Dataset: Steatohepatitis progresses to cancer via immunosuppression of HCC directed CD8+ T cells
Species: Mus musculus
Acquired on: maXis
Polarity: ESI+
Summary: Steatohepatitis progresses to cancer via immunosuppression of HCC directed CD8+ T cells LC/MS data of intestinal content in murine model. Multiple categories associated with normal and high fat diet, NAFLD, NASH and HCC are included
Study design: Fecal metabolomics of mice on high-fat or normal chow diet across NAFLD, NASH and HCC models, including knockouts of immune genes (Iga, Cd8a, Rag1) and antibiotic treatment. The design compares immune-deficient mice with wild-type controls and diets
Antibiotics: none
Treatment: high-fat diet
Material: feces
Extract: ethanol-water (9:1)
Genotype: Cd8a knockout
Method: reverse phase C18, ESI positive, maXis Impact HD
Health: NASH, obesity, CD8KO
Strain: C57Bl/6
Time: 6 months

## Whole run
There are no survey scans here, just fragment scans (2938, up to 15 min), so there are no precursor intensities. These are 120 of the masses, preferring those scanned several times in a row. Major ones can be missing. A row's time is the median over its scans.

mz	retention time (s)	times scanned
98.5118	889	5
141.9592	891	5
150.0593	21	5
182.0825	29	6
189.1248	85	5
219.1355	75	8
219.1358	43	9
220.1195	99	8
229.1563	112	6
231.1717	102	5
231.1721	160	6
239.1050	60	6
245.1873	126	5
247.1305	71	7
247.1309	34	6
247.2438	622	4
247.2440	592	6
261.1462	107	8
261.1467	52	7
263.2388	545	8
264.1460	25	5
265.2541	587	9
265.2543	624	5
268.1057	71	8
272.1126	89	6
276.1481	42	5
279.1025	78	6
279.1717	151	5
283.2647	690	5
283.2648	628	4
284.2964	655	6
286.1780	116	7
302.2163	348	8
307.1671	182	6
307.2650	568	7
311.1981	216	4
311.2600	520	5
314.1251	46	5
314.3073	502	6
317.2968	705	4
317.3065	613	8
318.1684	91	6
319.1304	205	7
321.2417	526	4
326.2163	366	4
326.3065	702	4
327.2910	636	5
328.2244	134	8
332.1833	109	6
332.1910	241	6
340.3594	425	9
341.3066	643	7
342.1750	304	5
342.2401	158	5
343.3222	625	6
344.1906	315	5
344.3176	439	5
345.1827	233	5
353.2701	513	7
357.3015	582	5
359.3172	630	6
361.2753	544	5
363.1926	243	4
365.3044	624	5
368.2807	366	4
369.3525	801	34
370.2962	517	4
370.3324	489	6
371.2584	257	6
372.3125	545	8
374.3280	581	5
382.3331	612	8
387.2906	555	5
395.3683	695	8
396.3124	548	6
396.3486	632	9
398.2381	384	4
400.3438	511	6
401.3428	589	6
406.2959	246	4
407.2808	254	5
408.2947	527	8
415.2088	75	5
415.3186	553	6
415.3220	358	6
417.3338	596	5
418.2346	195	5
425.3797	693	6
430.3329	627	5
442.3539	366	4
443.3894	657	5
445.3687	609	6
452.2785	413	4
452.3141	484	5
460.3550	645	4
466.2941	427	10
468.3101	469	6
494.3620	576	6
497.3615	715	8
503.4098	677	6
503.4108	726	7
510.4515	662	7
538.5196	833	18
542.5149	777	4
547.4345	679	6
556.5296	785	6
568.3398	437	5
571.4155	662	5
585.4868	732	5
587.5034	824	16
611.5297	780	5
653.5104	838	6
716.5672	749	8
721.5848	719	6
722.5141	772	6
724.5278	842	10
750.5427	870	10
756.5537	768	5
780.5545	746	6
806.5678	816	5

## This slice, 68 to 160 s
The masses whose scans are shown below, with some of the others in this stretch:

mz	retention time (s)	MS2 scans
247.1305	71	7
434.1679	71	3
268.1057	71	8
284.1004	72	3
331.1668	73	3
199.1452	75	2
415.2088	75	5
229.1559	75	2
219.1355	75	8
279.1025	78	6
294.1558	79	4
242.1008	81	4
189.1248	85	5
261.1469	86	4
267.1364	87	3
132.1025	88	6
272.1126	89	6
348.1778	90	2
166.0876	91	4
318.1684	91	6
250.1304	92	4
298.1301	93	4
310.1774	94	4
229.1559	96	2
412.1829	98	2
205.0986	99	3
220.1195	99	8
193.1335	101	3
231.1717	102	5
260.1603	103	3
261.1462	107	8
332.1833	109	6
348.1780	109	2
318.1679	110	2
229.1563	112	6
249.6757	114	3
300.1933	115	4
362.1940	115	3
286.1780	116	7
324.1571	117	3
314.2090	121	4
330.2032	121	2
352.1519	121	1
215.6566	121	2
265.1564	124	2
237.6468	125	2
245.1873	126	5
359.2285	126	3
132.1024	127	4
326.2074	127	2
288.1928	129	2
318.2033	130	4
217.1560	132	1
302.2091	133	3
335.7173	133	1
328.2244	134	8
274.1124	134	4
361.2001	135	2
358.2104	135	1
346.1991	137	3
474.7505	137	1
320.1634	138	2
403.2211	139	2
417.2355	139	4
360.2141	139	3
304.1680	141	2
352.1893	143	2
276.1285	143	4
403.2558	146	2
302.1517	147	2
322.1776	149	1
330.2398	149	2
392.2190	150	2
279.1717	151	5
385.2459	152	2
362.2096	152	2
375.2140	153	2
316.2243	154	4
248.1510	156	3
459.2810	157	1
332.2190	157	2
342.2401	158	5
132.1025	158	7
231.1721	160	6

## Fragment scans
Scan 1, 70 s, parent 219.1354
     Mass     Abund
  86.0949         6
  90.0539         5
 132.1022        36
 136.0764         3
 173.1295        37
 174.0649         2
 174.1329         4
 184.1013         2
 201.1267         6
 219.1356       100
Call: Likely formula C9H18N2O4 ([M+H]+, ion C9H19N2O4+). Estimated probability 0.93. Class: Carboxylic acids and derivatives.
Fragment ions:
219.1356: precursor
173.1295: C8H17N2O2+
136.0764: C8H10NO+
132.1022: C6H14NO2+
Structure candidates for C9H18N2O4 [M+H]+, most likely first:
Serylleucine, CC(C)CC(NC(=O)C(N)CO)C(=O)O: 0.32
Ser-Ile, CCC(C)C(NC(=O)C(N)CO)C(=O)O: 0.09
none of these: 0.59

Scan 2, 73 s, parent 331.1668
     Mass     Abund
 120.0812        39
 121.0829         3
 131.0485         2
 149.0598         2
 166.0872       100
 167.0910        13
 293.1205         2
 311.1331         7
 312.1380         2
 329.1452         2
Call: Ion formula C18H23N2O4+; adduct and structure open. Estimated probability 1.00. Class: Carboxylic acids and derivatives.
Fragment ions:
166.0872: C9H12NO2+
120.0812: C8H10N+

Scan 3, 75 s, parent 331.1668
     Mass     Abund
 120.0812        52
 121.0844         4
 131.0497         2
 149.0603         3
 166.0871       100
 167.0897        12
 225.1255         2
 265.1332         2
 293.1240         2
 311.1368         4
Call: Ion formula C18H23N2O4+; adduct and structure open. Estimated probability 1.00. Class: Carboxylic acids and derivatives.
Fragment ions:
166.0871: C9H12NO2+
120.0812: C8H10N+

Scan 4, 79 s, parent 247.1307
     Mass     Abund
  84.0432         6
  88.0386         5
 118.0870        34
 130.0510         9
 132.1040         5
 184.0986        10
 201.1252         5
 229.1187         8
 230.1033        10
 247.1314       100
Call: Likely formula C10H18N2O5 ([M+H]+, ion C10H19N2O5+). Estimated probability 0.96.
Fragment ions:
247.1314: precursor
230.1033: C10H16NO5+
229.1187: C10H17N2O4+
201.1252: C9H17N2O3+
184.0986: C9H14NO3+
130.0510: C5H8NO3+
118.0870: C5H12NO2+
88.0386: C3H6NO2+

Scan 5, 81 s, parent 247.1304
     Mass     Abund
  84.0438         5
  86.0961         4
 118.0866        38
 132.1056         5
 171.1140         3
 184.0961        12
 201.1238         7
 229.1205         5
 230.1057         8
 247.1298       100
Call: Likely formula C10H18N2O5 ([M+H]+, ion C10H19N2O5+). Estimated probability 0.85. Class: Carboxylic acids and derivatives.
Fragment ions:
247.1298: precursor
229.1205: C10H17N2O4+
201.1238: C9H17N2O3+
184.0961: C9H14NO3+
171.1140: C8H15N2O2+
118.0866: C5H12NO2+
86.0961: C5H12N+
84.0438: C4H6NO+
Structure candidates for C10H18N2O5 [M+H]+, most likely first:
gamma-glutamylvaline, CC(C)C(NC(=O)CCC(N)C(=O)O)C(=O)O: 0.24
2-amino-5-[[(1S)-1-carboxybutyl]amino]-5-oxopentanoic acid, CCCC(NC(=O)CCC(N)C(=O)O)C(=O)O: 0.08
none of these: 0.68

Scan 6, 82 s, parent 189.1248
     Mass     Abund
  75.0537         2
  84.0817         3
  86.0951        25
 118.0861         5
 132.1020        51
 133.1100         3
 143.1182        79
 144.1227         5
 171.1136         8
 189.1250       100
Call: Likely formula C8H16N2O3 ([M+H]+, ion C8H17N2O3+). Estimated probability 0.99.
Fragment ions:
189.1250: precursor
171.1136: C8H15N2O2+
143.1182: C7H15N2O+
132.1020: C6H14NO2+
118.0861: C5H12NO2+
Structure candidates for C8H16N2O3 [M+H]+, most likely first:
Gly-Ile, CCC(C)C(NC(=O)CN)C(=O)O: 0.17
none of these: 0.83

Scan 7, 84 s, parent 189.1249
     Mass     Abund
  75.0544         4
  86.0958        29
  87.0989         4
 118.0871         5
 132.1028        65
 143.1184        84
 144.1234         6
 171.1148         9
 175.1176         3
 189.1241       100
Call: Ion formula C8H17N2O3+; adduct and structure open. Estimated probability 1.00. Class: Carboxylic acids and derivatives.
Fragment ions:
189.1241: precursor
143.1184: C7H15N2O+
132.1028: C6H14NO2+
118.0871: C5H12NO2+
86.0958: C5H12N+
75.0544: C2H7N2O+

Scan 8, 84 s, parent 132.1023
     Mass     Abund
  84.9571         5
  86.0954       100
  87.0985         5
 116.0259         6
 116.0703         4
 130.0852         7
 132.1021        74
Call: Ion formula C6H14NO2+; adduct and structure open. Estimated probability 1.00. Class: Carboxylic acids and derivatives. May be an in-source fragment.
Fragment ions:
132.1021: precursor
116.0703: C5H10NO2+
86.0954: C5H12N+

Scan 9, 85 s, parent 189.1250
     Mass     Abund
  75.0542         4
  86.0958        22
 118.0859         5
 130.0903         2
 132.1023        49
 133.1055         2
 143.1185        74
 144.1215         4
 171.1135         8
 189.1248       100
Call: Ion formula C8H17N2O3+; adduct and structure open. Estimated probability 1.00. Class: Carboxylic acids and derivatives.
Fragment ions:
189.1248: precursor
171.1135: C8H15N2O2+
143.1185: C7H15N2O+
132.1023: C6H14NO2+
118.0859: C5H12NO2+
86.0958: C5H12N+

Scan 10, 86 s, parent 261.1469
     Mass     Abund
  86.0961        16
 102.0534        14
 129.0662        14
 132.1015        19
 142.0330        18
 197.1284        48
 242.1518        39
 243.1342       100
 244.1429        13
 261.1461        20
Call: Likely formula C11H20N2O5 ([M+H]+, ion C11H21N2O5+). Estimated probability 0.95. Class: Carboxylic acids and derivatives.
Fragment ions:
261.1461: precursor
243.1342: C11H19N2O4+
197.1284: C10H17N2O2+
132.1015: C6H14NO2+
129.0662: C5H9N2O2+
86.0961: C5H12N+
Structure candidates for C11H20N2O5 [M+H]+, most likely first:
Glu-Leu, CC(C)CC(NC(=O)C(N)CCC(=O)O)C(=O)O: 0.17
glutamylisoleucine, CCC(C)C(NC(=O)C(N)CCC(=O)O)C(=O)O: 0.14
gamma-Glutamylleucine, CC(C)CC(NC(=O)CCC(N)C(=O)O)C(=O)O: 0.05
none of these: 0.64

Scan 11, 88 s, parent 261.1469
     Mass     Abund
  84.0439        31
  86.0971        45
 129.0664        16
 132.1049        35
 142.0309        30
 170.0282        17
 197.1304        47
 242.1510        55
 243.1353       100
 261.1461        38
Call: Likely formula C11H20N2O5 ([M+H]+, ion C11H21N2O5+). Estimated probability 0.95.
Fragment ions:
243.1353: C11H19N2O4+
197.1304: C10H17N2O2+
129.0664: C5H9N2O2+
86.0971: C5H12N+
84.0439: C4H6NO+
Structure candidates for C11H20N2O5 [M+H]+, most likely first:
Glu-Leu, CC(C)CC(NC(=O)C(N)CCC(=O)O)C(=O)O: 0.17
glutamylisoleucine, CCC(C)C(NC(=O)C(N)CCC(=O)O)C(=O)O: 0.14
gamma-Glutamylleucine, CC(C)CC(NC(=O)CCC(N)C(=O)O)C(=O)O: 0.05
none of these: 0.64

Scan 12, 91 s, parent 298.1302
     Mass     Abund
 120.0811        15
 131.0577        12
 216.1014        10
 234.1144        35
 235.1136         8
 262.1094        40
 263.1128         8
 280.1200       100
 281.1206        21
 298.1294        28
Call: Likely formula C14H19NO6 ([M+H]+, ion C14H20NO6+). Estimated probability 0.93. Class: Carboxylic acids and derivatives.
Fragment ions:
298.1294: precursor
280.1200: C14H18NO5+
262.1094: C14H16NO4+
234.1144: C13H16NO3+
216.1014: C13H14NO2+
120.0811: C8H10N+
Structure candidates for C14H19NO6 [M+H]+, most likely first:
O=C(O)C(Cc1ccccc1)NCC1(O)OCC(O)C1O: 0.24
O=C(O)C(Cc1ccccc1)NCC(=O)C(O)C(O)CO: 0.19
none of these: 0.57

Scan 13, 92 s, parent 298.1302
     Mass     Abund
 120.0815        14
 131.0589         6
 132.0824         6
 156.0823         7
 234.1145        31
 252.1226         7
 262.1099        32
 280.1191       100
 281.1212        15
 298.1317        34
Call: Likely formula C14H19NO6 ([M+H]+, ion C14H20NO6+). Estimated probability 0.93.
Fragment ions:
298.1317: precursor
280.1191: C14H18NO5+
262.1099: C14H16NO4+
252.1226: C13H18NO4+
234.1145: C13H16NO3+
156.0823: C11H10N+
120.0815: C8H10N+
Structure candidates for C14H19NO6 [M+H]+, most likely first:
O=C(O)C(Cc1ccccc1)NCC1(O)OCC(O)C1O: 0.24
O=C(O)C(Cc1ccccc1)NCC(=O)C(O)C(O)CO: 0.19
none of these: 0.57

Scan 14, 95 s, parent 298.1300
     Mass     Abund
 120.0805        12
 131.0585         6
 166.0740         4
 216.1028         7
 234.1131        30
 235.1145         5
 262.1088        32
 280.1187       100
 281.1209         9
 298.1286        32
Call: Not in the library, but it fragments like a known compound (O=CC(NC(Cc1ccccc1)C(=O)O)C(O)C(O)C(O)CO) offset by -30.0106 = -CH2O. (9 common, 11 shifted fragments) Formula C14H19NO6, [M+H]+. The link is tentative.
Fragment ions:
298.1286: precursor
280.1187: C14H18NO5+
262.1088: C14H16NO4+
234.1131: C13H16NO3+
216.1028: C13H14NO2+
120.0805: C8H10N+

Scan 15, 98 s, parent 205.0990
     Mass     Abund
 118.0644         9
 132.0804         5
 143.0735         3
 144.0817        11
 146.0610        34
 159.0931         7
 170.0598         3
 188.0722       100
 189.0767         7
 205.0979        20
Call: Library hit: Tryptophan; C11H12N2O2; [M+H]+; NC(Cc1c[nH]c2ccccc12)C(=O)O. Could also be O=C(O)CNCc1c[nH]c2ccccc12.
Fragment ions:
205.0979: precursor
188.0722: C11H10NO2+
170.0598: C11H8NO+
159.0931: C10H11N2+
146.0610: C9H8NO+
144.0817: C10H10N+
132.0804: C9H10N+
118.0644: C8H8N+

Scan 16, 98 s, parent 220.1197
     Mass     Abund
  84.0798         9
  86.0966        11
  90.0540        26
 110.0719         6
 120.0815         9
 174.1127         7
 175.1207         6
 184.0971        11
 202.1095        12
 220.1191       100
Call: Ion formula C9H18NO5+; adduct and structure open. Estimated probability 0.98.
Fragment ions:
220.1191: precursor
184.0971: C9H14NO3+
174.1127: C8H16NO3+
120.0815: C8H10N+
90.0540: C3H8NO2+
86.0966: C5H12N+
84.0798: C5H10N+
Structure candidates for C9H17NO5 [M+H]+, most likely first:
pantothenic acid, CC(C)(CO)C(O)C(=O)NCCC(=O)O: 0.35
2-[(2,4-dihydroxy-3-methylpentanoyl)amino]propanoic acid, CC(NC(=O)C(O)C(C)C(C)O)C(=O)O: 0.03
none of these: 0.62

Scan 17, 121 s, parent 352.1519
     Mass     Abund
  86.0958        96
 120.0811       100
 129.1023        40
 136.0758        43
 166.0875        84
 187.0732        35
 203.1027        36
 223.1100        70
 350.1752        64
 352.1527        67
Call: Likely formula C16H21N3O6 ([M+H]+, ion C16H22N3O6+). Estimated probability 0.91.
Fragment ions:
352.1527: precursor
223.1100: C14H13N3+•
203.1027: C8H15N2O4+
187.0732: C10H9N3O+•
166.0875: C9H12NO2+
136.0758: C8H10NO+
129.1023: C6H13N2O+
120.0811: C8H10N+
86.0958: C5H12N+

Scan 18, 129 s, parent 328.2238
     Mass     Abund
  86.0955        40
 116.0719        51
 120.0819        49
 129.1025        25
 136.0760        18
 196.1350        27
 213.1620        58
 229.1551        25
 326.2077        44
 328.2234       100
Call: Likely formula C16H29N3O4 ([M+H]+, ion C16H30N3O4+). Estimated probability 0.97.
Fragment ions:
328.2234: precursor
229.1551: C11H21N2O3+
196.1350: C11H18NO2+
136.0760: C8H10NO+
129.1025: C6H13N2O+
120.0819: C8H10N+
116.0719: C5H10NO2+
86.0955: C5H12N+

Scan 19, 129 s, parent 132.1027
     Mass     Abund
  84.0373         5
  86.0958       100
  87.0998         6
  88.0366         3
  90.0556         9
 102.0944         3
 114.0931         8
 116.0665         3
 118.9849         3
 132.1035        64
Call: Likely formula C6H13NO2 ([M+H]+, ion C6H14NO2+). Estimated probability 0.92. Class: Carboxylic acids and derivatives. A better scan would help confirm this.
Fragment ions:
132.1035: precursor
90.0556: C3H8NO2+
86.0958: C5H12N+
Structure candidates for C6H13NO2 [M+H]+, most likely first:
Leucine, CC(C)CC(N)C(=O)O: 0.12
Isoleucine, CCC(C)C(N)C(=O)O: 0.06
none of these: 0.82

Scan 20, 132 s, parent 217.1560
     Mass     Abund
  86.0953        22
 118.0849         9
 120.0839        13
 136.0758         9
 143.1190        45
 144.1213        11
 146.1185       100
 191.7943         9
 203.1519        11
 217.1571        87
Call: Small ions: 146.1185 C7H16NO2+, 143.1190 C7H15N2O+. Formula candidates: C10H21N2O3+, score 0.14.

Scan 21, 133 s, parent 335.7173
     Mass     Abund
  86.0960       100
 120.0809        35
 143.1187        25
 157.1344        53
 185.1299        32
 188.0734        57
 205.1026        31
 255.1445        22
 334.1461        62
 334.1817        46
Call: Small ions: 120.0809 C8H10N+, 86.0960 C5H12N+. Possible markers: 120.0809 (phenylalanine immonium), 86.0960 (leucine or isoleucine immonium).

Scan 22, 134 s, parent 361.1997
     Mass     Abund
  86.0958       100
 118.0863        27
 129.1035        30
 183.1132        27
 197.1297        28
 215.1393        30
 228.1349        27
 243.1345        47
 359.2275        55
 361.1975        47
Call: Neutral losses: C6H10O4 to 215.1393. Small ions: 129.1035 C6H13N2O+, 118.0863 C5H12NO2+, 86.0958 C5H12N+. Possible markers: 86.0958 (leucine or isoleucine immonium).

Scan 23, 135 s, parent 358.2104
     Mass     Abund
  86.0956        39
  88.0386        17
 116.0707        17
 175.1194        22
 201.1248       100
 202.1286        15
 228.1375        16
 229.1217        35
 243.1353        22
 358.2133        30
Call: Small ions: 116.0707 C5H10NO2+, 88.0386 C3H6NO2+, 86.0956 C5H12N+. Possible markers: 86.0956 (leucine or isoleucine immonium).

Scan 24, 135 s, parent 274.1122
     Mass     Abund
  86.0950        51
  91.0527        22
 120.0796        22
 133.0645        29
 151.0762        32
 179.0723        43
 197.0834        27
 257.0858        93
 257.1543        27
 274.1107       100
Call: Tentative composition C12H20NO4S+. A better scan would help confirm this. Estimated probability 0.77.
Fragment ions:
274.1107: precursor
257.0858: C12H17O4S+
197.0834: C7H17O4S+
151.0762: C9H11O2+
133.0645: C9H9O+

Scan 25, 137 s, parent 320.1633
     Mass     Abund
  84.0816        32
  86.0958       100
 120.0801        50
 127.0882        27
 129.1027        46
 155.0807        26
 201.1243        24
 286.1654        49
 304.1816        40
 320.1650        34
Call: Likely formula C16H21N3O4 ([M+H]+, ion C16H22N3O4+). A better scan would help confirm this. Estimated probability 0.72.
Fragment ions:
201.1243: C9H17N2O3+
155.0807: C7H11N2O2+
129.1027: C6H13N2O+
120.0801: C8H10N+
86.0958: C5H12N+
84.0816: C5H10N+
Structure candidates for C16H21N3O4 [M+H]+, most likely first:
Gly-Phe-Pro, NCC(=O)NC(Cc1ccccc1)C(=O)N1CCCC1C(=O)O: 0.07
Gly-Pro-Phe, NCC(=O)N1CCCC1C(=O)NC(Cc1ccccc1)C(=O)O: 0.07
none of these: 0.86

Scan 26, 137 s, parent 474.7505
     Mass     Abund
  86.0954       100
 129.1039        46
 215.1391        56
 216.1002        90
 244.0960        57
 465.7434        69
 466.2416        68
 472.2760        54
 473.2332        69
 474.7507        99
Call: No annotation.

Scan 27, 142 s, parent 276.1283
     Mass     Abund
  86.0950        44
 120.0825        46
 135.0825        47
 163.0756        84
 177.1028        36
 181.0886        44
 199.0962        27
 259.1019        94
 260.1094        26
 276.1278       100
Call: Ion formula C12H22NO4S+; adduct and structure open. Estimated probability 0.96.
Fragment ions:
276.1278: precursor
259.1019: C12H19O4S+
199.0962: C10H15O4+
181.0886: C7H17O3S+
163.0756: C10H11O2+

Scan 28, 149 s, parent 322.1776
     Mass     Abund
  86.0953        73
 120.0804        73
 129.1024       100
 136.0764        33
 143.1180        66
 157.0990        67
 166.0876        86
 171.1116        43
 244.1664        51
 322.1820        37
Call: Likely formula C16H23N3O4 ([M+H]+, ion C16H24N3O4+). Estimated probability 0.97.
Fragment ions:
166.0876: C9H12NO2+
143.1180: C7H15N2O+
136.0764: C8H10NO+
129.1024: C6H13N2O+
120.0804: C8H10N+

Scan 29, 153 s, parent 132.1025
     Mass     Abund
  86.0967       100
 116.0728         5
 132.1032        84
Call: Likely formula C6H13NO2 ([M+H]+, ion C6H14NO2+). Estimated probability 0.92. Class: Carboxylic acids and derivatives. A better scan would help confirm this.
Fragment ions:
132.1032: precursor
86.0967: C5H12N+
Structure candidates for C6H13NO2 [M+H]+, most likely first:
2-(propylamino)propanoic acid, CCCNC(C)C(=O)O: 0.09
Leucine, CC(C)CC(N)C(=O)O: 0.08
none of these: 0.83

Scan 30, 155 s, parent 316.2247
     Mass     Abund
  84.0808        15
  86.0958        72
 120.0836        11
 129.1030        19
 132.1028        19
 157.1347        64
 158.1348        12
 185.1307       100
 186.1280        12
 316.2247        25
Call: Likely formula C15H29N3O4 ([M+H]+, ion C15H30N3O4+). Estimated probability 0.96.
Fragment ions:
316.2247: precursor
186.1280: C13H16N+
157.1347: C8H17N2O+
132.1028: C6H14NO2+
129.1030: C6H13N2O+
86.0958: C5H12N+
84.0808: C5H10N+

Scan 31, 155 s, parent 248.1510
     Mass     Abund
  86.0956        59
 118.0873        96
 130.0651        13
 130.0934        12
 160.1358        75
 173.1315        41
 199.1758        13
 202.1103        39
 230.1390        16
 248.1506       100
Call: Tentative composition C11H22NO5+. A better scan would help confirm this.

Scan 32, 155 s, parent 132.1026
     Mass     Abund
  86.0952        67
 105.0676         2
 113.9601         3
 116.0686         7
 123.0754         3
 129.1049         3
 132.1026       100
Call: Ion formula C6H14NO2+; adduct and structure open. A better scan would help confirm this.

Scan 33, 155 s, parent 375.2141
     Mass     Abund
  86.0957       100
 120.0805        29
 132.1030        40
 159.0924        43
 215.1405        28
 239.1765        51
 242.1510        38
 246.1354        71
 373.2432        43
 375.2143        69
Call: Tentative composition C17H31N2O7+. A better scan would help confirm this. Estimated probability 0.77.
Fragment ions:
375.2143: precursor
246.1354: C11H20NO5+
239.1765: C13H23N2O2+
215.1405: C10H19N2O3+
159.0924: C10H11N2+
132.1030: C6H14NO2+
120.0805: C8H10N+
86.0957: C5H12N+

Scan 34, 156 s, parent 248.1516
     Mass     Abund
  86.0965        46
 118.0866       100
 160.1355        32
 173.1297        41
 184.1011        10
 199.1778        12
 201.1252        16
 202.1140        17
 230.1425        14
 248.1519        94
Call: Tentative composition C11H22NO5+. A better scan would help confirm this.

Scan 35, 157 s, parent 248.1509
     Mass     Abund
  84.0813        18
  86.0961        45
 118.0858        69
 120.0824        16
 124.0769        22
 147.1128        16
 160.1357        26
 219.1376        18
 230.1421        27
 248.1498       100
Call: Ion formula C11H22NO5+; adduct and structure open. A better scan would help confirm this.

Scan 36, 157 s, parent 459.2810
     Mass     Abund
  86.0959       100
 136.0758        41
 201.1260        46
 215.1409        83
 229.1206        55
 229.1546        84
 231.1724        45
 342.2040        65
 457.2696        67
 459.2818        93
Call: Likely formula C21H38N4O7 ([M+H]+, ion C21H39N4O7+). Estimated probability 0.76.
Fragment ions:
459.2818: precursor
342.2040: C16H28N3O5+
231.1724: C11H23N2O3+
229.1546: C11H21N2O3+
229.1206: C13H15N3O+•
215.1409: C10H19N2O3+
201.1260: C12H15N3+•
136.0758: C8H10NO+
86.0959: C5H12N+

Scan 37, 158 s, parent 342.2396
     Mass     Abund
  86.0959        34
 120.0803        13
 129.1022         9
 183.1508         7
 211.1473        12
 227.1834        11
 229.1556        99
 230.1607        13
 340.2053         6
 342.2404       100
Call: Likely diprotin A, CCC(C)C(N)C(=O)N1CCCC1C(=O)NC(C(=O)O)C(C)CC or a close isomer (C17H31N3O4, [M+H]+). Estimated probability 0.90.
Fragment ions:
342.2404: precursor
229.1556: C11H21N2O3+
211.1473: C16H19+
183.1508: C10H19N2O+
129.1022: C6H13N2O+
120.0803: C8H10N+
86.0959: C5H12N+
Structure candidates for C17H31N3O4 [M+H]+, most likely first:
diprotin A, CCC(C)C(N)C(=O)N1CCCC1C(=O)NC(C(=O)O)C(C)CC: 0.31
Leu-Pro-Ile, CCC(C)C(NC(=O)C1CCCN1C(=O)C(N)CC(C)C)C(=O)O: 0.06
Ile-Pro-Leu, CCC(C)C(N)C(=O)N1CCCC1C(=O)NC(CC(C)C)C(=O)O: 0.04
Leu-Pro-Leu, CC(C)CC(N)C(=O)N1CCCC1C(=O)NC(CC(C)C)C(=O)O: 0.03
none of these: 0.56

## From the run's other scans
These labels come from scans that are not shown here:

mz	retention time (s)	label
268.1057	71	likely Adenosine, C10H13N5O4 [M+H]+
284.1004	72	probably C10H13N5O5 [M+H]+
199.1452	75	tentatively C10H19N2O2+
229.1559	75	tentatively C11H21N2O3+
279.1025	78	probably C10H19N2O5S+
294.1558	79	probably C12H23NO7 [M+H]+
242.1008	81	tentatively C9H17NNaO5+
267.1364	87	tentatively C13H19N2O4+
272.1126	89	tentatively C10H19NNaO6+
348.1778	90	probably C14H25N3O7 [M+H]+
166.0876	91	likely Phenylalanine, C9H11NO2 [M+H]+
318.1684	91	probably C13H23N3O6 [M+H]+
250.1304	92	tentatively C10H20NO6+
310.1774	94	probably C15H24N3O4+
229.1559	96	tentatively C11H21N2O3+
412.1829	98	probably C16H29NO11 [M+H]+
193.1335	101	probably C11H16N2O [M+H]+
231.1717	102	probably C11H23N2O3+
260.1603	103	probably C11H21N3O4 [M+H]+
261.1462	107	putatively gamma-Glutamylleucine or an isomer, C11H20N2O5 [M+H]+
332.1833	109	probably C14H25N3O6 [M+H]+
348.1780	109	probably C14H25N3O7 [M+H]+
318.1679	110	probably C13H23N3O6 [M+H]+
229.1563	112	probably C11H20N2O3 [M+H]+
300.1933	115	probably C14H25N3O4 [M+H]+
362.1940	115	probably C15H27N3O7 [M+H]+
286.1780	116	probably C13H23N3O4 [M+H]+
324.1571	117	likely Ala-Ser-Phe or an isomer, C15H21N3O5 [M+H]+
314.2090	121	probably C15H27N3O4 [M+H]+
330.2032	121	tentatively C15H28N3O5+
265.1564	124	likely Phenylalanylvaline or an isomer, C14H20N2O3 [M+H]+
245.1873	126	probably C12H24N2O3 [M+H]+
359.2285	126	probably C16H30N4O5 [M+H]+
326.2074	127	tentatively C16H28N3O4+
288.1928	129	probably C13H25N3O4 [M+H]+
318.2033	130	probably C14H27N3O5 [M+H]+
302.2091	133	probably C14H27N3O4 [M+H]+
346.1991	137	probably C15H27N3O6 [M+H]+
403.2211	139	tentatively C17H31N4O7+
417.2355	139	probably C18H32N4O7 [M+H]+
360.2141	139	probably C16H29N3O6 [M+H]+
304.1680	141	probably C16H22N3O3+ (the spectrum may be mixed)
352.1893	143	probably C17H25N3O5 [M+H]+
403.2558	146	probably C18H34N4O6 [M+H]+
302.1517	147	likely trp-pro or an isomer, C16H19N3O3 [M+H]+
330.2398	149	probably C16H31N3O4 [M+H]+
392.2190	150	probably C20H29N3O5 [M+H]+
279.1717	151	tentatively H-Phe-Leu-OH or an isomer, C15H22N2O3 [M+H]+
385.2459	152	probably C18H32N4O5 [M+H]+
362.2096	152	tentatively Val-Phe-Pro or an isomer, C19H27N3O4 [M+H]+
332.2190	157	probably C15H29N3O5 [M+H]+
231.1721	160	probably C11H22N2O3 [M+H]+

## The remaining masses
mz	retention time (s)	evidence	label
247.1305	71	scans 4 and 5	probably C10H18N2O5 [M+H]+
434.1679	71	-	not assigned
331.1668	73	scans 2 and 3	C18H23N2O4+
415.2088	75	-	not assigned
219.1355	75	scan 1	probably C9H18N2O4 [M+H]+
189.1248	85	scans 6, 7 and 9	probably C8H16N2O3 [M+H]+
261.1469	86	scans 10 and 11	probably C11H20N2O5 [M+H]+
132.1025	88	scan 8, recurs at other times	C6H14NO2+ (perhaps background, or a peak's tail)
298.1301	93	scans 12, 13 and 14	probably C14H19NO6 [M+H]+
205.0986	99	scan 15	putatively Tryptophan or an isomer, C11H12N2O2 [M+H]+
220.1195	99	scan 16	C9H18NO5+
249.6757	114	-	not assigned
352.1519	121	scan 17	probably C16H21N3O6 [M+H]+
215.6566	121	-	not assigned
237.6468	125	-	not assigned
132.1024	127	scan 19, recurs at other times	probably C6H13NO2 [M+H]+ (perhaps background, or a peak's tail)
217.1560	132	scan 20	not assigned
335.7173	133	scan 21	not assigned
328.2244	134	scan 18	probably C16H29N3O4 [M+H]+
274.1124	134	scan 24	tentatively C12H20NO4S+
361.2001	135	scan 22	not assigned
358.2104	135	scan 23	not assigned
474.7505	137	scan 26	not assigned
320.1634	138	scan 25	probably C16H21N3O4 [M+H]+
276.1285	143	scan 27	C12H22NO4S+
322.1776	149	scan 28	probably C16H23N3O4 [M+H]+
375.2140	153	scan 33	tentatively C17H31N2O7+
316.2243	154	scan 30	probably C15H29N3O4 [M+H]+
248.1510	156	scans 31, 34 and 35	tentatively C11H22NO5+
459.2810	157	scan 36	probably C21H38N4O7 [M+H]+
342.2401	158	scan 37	likely diprotin A or an isomer, C17H31N3O4 [M+H]+
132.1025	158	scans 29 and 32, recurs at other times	probably C6H13NO2 [M+H]+ (perhaps background, or a peak's tail)